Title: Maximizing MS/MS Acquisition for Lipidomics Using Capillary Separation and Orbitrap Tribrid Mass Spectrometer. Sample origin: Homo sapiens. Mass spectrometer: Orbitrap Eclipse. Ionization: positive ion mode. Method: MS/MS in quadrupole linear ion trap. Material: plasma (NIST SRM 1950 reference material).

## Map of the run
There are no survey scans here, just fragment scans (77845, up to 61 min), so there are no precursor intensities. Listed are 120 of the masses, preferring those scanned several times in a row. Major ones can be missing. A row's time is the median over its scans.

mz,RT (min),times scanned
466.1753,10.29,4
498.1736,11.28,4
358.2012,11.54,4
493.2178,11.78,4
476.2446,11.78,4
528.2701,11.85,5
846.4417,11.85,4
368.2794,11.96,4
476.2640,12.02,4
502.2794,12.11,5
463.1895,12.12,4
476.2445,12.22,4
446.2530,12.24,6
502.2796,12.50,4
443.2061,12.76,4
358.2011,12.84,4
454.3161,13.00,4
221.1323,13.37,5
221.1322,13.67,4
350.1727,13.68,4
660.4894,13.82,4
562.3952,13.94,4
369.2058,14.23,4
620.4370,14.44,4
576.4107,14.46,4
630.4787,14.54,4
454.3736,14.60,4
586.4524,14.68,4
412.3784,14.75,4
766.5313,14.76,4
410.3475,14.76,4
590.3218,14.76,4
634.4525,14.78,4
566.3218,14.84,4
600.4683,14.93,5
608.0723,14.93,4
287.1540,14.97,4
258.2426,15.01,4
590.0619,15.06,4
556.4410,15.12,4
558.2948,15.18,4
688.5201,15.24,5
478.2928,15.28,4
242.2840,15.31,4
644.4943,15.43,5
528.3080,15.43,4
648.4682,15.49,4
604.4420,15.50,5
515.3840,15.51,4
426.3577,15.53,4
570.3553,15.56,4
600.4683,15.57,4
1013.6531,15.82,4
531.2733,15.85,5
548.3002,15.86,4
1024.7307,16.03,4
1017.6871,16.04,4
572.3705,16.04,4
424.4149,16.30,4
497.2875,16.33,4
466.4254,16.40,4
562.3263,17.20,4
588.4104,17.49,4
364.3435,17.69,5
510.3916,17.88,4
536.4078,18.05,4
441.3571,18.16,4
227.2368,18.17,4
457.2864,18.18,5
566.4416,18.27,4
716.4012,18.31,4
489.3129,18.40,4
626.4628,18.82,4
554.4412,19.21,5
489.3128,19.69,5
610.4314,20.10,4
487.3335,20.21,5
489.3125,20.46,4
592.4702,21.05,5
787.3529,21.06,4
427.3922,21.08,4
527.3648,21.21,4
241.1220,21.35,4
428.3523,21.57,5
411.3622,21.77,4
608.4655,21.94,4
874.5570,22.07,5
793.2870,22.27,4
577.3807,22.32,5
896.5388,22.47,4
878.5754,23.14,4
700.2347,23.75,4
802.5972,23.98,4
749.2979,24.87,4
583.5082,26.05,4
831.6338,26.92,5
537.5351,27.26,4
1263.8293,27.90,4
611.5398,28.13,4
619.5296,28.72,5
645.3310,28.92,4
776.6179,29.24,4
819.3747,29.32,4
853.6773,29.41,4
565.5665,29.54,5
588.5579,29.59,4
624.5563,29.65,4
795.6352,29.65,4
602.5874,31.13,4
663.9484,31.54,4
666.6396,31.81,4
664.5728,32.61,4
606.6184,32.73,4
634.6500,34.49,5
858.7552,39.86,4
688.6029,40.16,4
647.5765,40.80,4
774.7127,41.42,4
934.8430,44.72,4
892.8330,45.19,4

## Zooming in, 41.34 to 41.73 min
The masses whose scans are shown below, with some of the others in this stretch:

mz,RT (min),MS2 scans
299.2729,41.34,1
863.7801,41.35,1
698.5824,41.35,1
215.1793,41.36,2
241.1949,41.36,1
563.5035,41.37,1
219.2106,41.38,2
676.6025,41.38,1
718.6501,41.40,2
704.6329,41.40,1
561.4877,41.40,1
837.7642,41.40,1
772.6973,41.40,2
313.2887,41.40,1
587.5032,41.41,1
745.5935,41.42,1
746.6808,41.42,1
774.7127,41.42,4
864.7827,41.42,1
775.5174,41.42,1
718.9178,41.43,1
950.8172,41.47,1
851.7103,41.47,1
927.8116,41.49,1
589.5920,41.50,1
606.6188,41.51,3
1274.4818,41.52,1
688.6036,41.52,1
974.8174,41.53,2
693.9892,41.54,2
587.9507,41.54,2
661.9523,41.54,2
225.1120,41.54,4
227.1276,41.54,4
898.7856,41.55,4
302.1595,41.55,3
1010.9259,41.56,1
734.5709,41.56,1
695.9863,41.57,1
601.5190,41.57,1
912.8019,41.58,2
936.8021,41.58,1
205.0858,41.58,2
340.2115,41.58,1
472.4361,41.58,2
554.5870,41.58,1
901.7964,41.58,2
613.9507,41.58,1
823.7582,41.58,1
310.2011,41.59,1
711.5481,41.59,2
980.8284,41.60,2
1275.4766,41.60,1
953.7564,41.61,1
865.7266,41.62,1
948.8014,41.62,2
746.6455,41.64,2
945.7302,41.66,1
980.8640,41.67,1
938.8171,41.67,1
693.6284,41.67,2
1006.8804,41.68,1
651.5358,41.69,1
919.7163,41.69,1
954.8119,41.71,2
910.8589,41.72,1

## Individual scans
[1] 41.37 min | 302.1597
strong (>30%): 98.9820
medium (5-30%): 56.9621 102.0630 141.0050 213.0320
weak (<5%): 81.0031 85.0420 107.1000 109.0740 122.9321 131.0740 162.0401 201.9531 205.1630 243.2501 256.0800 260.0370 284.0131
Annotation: The ion is C14H24NO6+. A better scan would help confirm this. Much of the strong signal is not assigned to this ion.

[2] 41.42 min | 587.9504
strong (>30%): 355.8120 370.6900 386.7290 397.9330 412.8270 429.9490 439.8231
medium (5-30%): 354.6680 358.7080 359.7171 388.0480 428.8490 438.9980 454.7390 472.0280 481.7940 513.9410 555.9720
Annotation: Reads as inorganic or metal-containing ion. Estimated probability 0.65.

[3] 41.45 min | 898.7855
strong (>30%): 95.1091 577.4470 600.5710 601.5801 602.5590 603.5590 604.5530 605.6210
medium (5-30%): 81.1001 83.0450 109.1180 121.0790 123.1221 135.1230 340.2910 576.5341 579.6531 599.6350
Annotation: The ion is C57H104NO6+.

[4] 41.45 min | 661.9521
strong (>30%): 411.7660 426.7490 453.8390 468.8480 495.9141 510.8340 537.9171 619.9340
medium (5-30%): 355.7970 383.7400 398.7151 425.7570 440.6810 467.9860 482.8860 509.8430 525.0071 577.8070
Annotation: Reads as inorganic or metal-containing ion. Estimated probability 0.65.

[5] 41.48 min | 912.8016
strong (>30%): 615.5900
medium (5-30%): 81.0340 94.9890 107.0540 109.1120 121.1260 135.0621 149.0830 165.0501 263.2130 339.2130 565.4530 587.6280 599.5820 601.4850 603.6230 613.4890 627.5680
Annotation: The ion is C58H106NO6+. Estimated probability 0.98. Class: Glycerolipids.
Peak formulas, by exact mass: 627.5680 = C42H75O3+; 615.5900 = C38H79O5+; 81.0340 = C5H5O+

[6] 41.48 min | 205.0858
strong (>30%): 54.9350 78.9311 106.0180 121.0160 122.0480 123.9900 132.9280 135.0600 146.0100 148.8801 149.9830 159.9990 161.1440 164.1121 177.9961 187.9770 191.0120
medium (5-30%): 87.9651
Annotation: Unassigned.

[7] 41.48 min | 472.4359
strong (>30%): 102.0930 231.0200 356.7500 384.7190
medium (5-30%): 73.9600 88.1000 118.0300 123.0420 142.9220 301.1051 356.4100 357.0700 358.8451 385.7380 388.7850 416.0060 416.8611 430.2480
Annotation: Ion formula probably C28H58NO4+. Much of the strong signal is not assigned to this ion.

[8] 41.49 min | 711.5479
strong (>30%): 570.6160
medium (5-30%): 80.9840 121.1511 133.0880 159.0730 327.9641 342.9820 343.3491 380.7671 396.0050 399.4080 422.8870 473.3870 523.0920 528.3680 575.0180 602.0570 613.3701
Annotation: Ion formula probably C47H76KO2+. Another ion of the same compound would help confirm this. Much of the strong signal is not assigned to this ion.

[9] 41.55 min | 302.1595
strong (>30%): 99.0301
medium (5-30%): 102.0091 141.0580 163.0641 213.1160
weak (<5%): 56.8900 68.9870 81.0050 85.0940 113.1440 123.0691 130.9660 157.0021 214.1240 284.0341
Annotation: The ion is C14H24NO6+. A better scan would help confirm this.

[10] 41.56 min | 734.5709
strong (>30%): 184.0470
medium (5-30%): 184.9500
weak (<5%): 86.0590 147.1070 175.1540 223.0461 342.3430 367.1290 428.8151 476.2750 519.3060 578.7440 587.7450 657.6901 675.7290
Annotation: Ion formula probably C40H81NO8P+. A better scan would help confirm this. Much of the strong signal is not assigned to this ion.

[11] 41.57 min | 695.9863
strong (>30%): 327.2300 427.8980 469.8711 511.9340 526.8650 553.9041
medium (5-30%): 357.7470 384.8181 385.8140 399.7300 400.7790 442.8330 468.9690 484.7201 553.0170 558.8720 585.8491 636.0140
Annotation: Reads as inorganic or metal-containing ion. Estimated probability 0.65.

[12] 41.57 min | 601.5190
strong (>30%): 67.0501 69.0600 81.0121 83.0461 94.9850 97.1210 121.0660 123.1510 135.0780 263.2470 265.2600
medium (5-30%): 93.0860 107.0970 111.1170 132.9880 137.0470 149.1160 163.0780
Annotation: Ion formula probably C39H69O4+.

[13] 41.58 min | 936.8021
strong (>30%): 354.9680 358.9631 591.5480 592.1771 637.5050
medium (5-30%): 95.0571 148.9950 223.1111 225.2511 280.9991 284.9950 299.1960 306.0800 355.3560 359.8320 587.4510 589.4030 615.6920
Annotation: The ion is C60H106NO6+. Much of the strong signal is not assigned to this ion.

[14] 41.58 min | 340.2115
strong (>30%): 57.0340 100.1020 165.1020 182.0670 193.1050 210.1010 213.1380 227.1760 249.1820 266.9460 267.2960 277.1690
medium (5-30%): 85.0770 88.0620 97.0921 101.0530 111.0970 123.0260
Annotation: Ion formula probably C18H30NO5+.

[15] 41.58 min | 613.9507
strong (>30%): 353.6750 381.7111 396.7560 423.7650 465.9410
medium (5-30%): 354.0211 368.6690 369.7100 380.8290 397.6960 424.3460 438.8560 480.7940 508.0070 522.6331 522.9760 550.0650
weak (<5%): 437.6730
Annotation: Reads as inorganic or metal-containing ion. Estimated probability 0.65.

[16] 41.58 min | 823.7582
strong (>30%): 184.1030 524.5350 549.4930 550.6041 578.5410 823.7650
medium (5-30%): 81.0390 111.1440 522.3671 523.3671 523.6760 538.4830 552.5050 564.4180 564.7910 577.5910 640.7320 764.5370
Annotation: Ion formula probably C51H100NO6+. What was isolated is the M+1 isotope of that ion.

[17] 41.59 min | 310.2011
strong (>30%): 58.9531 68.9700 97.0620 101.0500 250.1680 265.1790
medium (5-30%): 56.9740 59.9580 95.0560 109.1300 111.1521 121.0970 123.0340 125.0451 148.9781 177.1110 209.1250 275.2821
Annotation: Ion formula probably C17H28NO4+. Much of the strong signal is not assigned to this ion.

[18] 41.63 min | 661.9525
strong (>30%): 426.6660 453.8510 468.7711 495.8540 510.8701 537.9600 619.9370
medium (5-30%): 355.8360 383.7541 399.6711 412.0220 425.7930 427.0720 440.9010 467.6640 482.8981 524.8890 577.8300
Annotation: Reads as inorganic or metal-containing ion. Estimated probability 0.65.

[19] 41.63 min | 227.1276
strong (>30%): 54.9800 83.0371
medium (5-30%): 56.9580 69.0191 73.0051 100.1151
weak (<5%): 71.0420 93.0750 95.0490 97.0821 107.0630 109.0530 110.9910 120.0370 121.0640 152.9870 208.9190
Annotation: The ion is C12H19O4+. A better scan would help confirm this. Much of the strong signal is not assigned to this ion.

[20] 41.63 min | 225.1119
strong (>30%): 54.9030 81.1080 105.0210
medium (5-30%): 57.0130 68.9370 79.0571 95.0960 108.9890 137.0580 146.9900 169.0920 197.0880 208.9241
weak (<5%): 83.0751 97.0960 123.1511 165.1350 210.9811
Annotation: The ion is C12H17O4+. A better scan would help confirm this.

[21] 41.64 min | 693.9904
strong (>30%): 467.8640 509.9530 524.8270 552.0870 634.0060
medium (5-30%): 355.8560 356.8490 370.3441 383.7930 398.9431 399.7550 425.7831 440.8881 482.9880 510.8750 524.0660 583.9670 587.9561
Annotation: Reads as inorganic or metal-containing ion. Estimated probability 0.65.

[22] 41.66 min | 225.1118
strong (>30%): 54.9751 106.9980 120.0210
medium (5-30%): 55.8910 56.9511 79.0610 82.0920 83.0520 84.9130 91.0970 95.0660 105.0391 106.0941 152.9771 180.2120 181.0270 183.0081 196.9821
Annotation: The ion is C12H17O4+. A better scan would help confirm this. Much of the strong signal is not assigned to this ion.

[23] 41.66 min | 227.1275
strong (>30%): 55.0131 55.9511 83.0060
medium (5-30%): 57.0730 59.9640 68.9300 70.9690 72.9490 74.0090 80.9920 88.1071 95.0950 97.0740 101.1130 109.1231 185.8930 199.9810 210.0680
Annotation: Ion formula probably C12H19O4+. A better scan would help confirm this. Much of the strong signal is not assigned to this ion.

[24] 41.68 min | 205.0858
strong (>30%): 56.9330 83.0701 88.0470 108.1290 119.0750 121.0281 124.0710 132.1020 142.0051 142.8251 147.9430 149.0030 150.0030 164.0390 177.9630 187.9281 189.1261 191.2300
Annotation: No annotation.

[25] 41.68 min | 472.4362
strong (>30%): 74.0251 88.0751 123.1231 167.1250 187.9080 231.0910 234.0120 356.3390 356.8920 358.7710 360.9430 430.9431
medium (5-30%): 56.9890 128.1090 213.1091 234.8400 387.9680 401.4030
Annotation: Ion formula probably C28H58NO4+. Another ion of the same compound would help confirm this. Much of the strong signal is not assigned to this ion.

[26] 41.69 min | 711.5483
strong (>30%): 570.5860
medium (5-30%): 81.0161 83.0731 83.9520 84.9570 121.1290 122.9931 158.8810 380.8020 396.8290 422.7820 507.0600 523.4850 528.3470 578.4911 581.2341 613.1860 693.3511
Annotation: Ion formula probably C47H76KO2+. Another ion of the same compound would help confirm this. Much of the strong signal is not assigned to this ion.

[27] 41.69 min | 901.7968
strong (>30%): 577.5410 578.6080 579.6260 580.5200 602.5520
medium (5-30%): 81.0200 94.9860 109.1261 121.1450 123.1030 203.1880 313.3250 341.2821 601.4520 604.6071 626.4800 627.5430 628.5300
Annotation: Ion formula probably C56H105N2O6+. Another ion of the same compound would help confirm this.

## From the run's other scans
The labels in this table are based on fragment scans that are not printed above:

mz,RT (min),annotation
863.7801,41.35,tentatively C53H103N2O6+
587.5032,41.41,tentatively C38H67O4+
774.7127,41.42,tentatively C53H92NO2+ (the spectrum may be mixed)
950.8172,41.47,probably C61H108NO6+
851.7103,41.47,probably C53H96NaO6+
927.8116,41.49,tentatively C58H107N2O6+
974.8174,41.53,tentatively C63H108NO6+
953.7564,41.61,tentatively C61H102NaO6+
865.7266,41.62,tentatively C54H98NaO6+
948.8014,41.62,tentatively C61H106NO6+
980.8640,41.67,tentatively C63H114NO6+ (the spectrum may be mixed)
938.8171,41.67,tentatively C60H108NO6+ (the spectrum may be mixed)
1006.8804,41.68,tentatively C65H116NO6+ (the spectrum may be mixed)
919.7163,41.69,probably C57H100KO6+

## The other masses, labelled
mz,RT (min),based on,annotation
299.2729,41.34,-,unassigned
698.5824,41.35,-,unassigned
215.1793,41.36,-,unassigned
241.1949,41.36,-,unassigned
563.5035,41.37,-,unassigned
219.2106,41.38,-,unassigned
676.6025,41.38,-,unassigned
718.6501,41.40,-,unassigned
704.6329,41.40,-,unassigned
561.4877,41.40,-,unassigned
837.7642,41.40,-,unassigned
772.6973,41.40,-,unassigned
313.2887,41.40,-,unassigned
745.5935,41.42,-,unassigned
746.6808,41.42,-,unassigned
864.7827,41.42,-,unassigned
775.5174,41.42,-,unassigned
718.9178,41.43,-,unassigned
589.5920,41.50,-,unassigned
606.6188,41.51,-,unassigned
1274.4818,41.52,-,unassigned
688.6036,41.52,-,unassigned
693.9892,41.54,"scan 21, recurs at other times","probably an inorganic or metal-containing ion (perhaps background, or a peak's tail)"
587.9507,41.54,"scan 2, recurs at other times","probably an inorganic or metal-containing ion (perhaps background, or a peak's tail)"
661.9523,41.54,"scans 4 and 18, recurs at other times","probably an inorganic or metal-containing ion (perhaps background, or a peak's tail)"
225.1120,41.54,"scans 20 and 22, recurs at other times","probably C12H17O4+ (perhaps background, or a peak's tail)"
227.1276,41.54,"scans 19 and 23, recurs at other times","probably C12H19O4+ (the spectrum may be mixed) (perhaps background, or a peak's tail)"
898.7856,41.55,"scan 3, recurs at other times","probably C57H104NO6+ (perhaps background, or a peak's tail)"
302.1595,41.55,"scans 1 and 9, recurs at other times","probably C14H24NO6+ (the spectrum may be mixed) (perhaps background, or a peak's tail)"
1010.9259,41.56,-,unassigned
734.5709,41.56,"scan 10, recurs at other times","tentatively C40H81NO8P+ (the spectrum may be mixed) (perhaps background, or a peak's tail)"
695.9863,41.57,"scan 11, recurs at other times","probably an inorganic or metal-containing ion (perhaps background, or a peak's tail)"
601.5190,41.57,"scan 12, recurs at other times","tentatively C39H69O4+ (perhaps background, or a peak's tail)"
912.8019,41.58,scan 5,C58H106NO6+
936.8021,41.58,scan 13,probably C60H106NO6+ (the spectrum may be mixed)
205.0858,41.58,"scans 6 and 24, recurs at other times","unassigned (perhaps background, or a peak's tail)"
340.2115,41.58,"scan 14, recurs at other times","tentatively C18H30NO5+ (perhaps background, or a peak's tail)"
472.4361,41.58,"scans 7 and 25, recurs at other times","tentatively C28H58NO4+ (the spectrum may be mixed) (perhaps background, or a peak's tail)"
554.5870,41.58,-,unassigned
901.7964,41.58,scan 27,tentatively C56H105N2O6+
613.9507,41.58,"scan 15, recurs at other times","probably an inorganic or metal-containing ion (perhaps background, or a peak's tail)"
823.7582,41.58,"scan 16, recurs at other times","perhaps an isotope peak of C51H100NO6+ (perhaps background, or a peak's tail)"
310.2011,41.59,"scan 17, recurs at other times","tentatively C17H28NO4+ (the spectrum may be mixed) (perhaps background, or a peak's tail)"
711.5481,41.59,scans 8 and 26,tentatively C47H76KO2+ (the spectrum may be mixed)
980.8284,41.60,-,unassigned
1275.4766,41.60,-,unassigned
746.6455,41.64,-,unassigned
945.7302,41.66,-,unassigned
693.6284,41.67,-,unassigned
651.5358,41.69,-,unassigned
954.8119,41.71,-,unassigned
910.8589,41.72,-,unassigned